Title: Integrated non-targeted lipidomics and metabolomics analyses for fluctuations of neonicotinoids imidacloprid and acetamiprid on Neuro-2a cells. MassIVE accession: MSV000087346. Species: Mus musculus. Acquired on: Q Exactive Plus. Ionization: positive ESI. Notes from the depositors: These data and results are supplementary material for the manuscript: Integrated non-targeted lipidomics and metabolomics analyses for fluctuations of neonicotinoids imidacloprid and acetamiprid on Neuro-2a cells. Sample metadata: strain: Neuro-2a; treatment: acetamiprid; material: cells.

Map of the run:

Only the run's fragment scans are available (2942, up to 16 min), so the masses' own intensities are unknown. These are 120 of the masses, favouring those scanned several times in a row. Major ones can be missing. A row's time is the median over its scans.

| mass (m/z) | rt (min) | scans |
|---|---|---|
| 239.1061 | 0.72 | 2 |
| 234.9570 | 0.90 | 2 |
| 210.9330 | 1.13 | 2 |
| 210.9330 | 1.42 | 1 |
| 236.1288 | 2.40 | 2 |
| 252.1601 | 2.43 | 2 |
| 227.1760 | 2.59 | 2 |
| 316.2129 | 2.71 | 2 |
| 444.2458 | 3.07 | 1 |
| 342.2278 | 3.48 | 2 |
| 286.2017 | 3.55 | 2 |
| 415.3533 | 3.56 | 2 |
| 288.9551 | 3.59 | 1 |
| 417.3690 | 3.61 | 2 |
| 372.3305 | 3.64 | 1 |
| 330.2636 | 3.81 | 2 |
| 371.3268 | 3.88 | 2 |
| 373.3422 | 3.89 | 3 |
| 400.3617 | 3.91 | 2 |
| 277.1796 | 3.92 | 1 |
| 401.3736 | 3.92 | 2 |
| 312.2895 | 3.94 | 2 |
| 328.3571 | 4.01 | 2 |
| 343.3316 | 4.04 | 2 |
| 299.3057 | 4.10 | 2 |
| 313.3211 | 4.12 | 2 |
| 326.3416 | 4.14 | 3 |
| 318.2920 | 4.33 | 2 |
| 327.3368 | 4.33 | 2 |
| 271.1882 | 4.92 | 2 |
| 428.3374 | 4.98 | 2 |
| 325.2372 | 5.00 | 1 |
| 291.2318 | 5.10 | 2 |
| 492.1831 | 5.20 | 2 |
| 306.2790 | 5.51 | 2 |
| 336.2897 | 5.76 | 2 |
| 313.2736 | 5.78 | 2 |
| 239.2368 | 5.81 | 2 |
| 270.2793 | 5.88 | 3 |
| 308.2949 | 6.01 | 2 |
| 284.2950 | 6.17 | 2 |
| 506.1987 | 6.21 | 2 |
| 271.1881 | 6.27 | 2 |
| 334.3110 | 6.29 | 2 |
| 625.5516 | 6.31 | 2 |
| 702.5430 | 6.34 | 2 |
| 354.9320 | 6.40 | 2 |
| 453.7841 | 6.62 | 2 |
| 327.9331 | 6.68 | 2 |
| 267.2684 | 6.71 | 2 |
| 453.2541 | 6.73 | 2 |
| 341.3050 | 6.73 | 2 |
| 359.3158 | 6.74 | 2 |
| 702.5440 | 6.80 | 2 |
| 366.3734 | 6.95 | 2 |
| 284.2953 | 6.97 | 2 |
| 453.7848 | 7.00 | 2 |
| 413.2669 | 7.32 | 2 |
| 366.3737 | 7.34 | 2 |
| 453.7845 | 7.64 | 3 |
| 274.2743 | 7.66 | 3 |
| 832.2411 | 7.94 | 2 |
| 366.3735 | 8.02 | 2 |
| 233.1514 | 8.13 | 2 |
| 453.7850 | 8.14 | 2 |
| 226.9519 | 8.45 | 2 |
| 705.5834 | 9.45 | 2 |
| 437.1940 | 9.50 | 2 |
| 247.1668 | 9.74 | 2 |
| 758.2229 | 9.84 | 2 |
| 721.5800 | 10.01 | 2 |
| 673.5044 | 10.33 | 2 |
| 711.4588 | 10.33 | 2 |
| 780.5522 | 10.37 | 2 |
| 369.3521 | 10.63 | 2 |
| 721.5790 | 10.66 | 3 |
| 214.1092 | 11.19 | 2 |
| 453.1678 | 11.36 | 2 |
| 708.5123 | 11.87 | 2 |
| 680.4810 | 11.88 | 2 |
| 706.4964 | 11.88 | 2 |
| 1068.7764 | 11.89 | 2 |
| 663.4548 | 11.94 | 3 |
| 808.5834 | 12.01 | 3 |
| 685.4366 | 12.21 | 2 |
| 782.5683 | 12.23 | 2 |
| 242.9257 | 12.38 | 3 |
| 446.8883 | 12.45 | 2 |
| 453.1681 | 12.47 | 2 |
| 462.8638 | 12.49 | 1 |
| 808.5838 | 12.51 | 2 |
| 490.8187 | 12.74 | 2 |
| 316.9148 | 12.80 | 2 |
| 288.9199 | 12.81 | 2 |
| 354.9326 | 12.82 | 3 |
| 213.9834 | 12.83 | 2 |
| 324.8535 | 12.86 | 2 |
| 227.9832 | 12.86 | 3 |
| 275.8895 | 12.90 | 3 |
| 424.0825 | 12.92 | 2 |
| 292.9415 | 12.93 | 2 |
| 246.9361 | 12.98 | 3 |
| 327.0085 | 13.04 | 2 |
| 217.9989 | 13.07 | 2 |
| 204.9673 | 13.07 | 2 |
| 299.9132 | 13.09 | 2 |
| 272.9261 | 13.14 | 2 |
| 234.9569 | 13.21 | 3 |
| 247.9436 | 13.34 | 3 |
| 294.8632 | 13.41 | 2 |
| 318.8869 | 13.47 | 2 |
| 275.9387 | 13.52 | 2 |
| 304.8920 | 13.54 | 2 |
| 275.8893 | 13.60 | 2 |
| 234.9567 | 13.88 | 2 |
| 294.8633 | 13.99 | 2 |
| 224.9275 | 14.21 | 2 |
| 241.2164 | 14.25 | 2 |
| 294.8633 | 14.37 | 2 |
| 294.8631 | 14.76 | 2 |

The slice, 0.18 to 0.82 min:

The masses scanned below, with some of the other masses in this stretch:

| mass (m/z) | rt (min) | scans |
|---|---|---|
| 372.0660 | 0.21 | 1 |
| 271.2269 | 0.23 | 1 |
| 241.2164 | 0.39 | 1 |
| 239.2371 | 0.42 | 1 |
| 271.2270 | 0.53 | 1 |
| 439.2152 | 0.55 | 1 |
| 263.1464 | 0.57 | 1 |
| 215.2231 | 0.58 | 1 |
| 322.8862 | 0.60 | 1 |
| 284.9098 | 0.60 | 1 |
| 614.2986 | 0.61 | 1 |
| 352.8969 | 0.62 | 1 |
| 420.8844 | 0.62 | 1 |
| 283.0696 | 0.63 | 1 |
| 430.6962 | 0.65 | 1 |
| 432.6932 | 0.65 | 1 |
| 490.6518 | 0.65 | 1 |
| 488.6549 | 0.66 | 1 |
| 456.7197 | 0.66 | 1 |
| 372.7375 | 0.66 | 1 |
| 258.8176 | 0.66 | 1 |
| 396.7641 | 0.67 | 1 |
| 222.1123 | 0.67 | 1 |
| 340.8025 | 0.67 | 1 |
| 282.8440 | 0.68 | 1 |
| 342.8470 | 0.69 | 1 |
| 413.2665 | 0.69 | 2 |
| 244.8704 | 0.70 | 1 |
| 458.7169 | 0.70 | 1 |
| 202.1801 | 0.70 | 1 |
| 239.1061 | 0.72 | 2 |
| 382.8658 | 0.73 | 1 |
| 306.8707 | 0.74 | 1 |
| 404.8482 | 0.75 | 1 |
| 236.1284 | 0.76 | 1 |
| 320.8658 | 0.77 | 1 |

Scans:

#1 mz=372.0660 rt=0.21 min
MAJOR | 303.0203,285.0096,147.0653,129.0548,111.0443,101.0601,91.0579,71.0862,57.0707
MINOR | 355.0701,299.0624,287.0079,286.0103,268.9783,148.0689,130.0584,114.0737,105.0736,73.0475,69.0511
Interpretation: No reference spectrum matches. Candidate ion formulas, none certain: C15H19NO6PS+ 0.19; C17H14N3O5S+ 0.10. Low-mass fragments fit 111.0443 C6H7O2+, 101.0601 C5H9O2+, 71.0862 C5H11+, 57.0707 C4H9+.

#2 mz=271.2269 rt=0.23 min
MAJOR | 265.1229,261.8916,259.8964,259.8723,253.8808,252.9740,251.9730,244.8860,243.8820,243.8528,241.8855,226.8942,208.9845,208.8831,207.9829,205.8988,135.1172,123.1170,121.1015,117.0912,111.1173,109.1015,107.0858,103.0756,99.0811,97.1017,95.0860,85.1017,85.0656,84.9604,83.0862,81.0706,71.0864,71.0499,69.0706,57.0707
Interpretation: Tentative composition C16H31O3+.

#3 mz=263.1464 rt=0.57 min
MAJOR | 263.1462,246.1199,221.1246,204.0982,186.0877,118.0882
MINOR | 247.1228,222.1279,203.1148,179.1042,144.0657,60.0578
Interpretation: [M+H]+ of C8H18N6O4; best candidate, uncertain: Streptidine, NC(N)=NC1C(O)C(O)C(O)C(N=C(N)N)C1O.
Structure candidates for C8H18N6O4 [M+H]+, most likely first:
- Streptidine, NC(N)=NC1C(O)C(O)C(O)C(N=C(N)N)C1O 53%
- NN=CNC1C(O)C(O)C(O)C(N=C(N)N)C1O 5%
- none of these 42%
Fragment ions:
- 186.0877: C7H12N3O3+ loss of CH7N3O
- 203.1148: C7H15N4O3+ loss of CH4N2O
- 204.0982: C7H14N3O4+ loss of CH5N3
- 221.1246: C7H17N4O4+ loss of CH2N2
- 246.1199: C8H16N5O4+ loss of NH3
- 263.1462: precursor

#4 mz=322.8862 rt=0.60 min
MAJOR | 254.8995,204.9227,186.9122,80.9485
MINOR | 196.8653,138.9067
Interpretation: Reads as inorganic or metal-containing ion.

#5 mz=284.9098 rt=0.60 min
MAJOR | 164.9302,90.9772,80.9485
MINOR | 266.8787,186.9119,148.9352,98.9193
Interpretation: Reads as inorganic or metal-containing ion.

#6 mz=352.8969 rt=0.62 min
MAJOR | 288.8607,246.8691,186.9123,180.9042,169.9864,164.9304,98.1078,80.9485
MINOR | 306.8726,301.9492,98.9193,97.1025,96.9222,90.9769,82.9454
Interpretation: Reads as inorganic or metal-containing ion.

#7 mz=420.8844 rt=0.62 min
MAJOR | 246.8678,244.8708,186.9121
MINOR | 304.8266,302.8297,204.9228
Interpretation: Reads as inorganic or metal-containing ion.

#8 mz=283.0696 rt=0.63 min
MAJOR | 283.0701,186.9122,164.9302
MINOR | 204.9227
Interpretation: Reads as inorganic or metal-containing ion.

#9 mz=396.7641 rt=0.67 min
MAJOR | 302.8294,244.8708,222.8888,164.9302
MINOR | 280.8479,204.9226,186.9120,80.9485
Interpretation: Reads as inorganic or metal-containing ion.

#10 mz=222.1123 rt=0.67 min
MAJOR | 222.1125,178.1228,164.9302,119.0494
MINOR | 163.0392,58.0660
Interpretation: The ion is C12H16NO3+. This scan alone may not settle the call. Much of the strong signal is not assigned to this ion.

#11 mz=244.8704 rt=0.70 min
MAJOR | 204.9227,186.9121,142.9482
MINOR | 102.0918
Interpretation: Reads as inorganic or metal-containing ion.

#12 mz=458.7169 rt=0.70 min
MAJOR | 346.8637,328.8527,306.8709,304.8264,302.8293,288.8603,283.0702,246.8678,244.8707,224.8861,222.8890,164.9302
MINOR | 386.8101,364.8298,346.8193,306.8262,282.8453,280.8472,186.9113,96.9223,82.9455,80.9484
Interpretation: Reads as inorganic or metal-containing ion.

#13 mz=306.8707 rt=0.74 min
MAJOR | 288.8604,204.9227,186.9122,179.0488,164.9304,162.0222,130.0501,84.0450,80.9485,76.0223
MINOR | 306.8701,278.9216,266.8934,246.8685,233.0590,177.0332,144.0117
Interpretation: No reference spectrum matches. No confident formula. Precursor loses H2O to 288.8604. Low-mass fragments fit 84.0450 C4H6NO+.

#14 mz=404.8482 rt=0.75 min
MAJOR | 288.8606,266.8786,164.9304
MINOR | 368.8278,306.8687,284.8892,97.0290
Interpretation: Reads as inorganic or metal-containing ion.

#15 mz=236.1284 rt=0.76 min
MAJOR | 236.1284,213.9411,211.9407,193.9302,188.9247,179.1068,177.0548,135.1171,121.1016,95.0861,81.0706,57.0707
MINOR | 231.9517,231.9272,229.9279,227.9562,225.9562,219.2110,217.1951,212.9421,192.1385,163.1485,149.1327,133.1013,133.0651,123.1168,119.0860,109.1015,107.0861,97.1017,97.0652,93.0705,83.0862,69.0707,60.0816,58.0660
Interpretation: Tentative composition C13H18NO3+. The call may need more than this one scan.

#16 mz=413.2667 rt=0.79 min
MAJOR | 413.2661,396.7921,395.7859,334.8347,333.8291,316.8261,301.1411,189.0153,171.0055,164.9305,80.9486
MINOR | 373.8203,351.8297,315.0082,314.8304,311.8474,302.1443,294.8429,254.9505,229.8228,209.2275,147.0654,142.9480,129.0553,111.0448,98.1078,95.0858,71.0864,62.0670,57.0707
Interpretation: Tentatively Diisooctyl phthalate, CC(C)CCCCCOC(=O)c1ccccc1C(=O)OCCCCCC(C)C or a related isomer (C24H38O4, [M+Na]+).

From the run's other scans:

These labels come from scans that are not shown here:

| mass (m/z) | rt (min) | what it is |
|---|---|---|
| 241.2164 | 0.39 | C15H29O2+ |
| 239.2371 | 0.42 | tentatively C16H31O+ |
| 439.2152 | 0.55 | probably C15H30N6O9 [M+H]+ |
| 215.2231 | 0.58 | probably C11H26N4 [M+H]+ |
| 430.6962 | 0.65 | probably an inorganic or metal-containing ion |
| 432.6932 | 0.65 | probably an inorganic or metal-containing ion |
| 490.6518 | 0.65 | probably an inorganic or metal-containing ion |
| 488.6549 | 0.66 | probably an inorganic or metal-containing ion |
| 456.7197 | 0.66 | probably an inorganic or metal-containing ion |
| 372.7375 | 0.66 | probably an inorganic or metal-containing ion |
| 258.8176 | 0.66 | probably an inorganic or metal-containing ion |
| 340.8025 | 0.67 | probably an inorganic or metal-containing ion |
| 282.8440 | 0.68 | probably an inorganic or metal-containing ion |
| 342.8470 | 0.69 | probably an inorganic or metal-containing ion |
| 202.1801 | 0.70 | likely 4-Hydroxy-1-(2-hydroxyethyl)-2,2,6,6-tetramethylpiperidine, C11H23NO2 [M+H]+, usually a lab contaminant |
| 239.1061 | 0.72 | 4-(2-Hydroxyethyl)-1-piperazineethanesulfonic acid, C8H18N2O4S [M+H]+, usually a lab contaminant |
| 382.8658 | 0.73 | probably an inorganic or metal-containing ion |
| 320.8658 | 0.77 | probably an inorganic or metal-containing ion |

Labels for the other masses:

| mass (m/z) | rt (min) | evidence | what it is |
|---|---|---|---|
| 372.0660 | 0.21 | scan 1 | unlabelled |
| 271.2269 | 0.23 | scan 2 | tentatively C16H31O3+ |
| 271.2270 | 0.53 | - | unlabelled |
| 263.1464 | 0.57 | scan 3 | tentatively Streptidine, C8H18N6O4 [M+H]+ |
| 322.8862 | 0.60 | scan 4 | probably an inorganic or metal-containing ion |
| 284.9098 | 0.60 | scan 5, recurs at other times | probably an inorganic or metal-containing ion (perhaps background, or a peak's tail) |
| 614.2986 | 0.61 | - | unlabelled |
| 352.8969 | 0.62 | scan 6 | probably an inorganic or metal-containing ion |
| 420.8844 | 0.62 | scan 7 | probably an inorganic or metal-containing ion |
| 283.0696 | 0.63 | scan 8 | probably an inorganic or metal-containing ion |
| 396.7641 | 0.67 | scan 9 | probably an inorganic or metal-containing ion |
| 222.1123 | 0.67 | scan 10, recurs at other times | probably C12H16NO3+ (the spectrum may be mixed) (perhaps background, or a peak's tail) |
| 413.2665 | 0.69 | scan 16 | tentatively Diisooctyl phthalate or an isomer, C24H38O4 [M+Na]+, usually a lab contaminant |
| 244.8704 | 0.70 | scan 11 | probably an inorganic or metal-containing ion |
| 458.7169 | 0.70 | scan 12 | probably an inorganic or metal-containing ion |
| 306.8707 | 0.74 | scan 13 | unlabelled |
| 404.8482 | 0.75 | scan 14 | probably an inorganic or metal-containing ion |
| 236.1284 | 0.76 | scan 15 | tentatively C13H18NO3+ |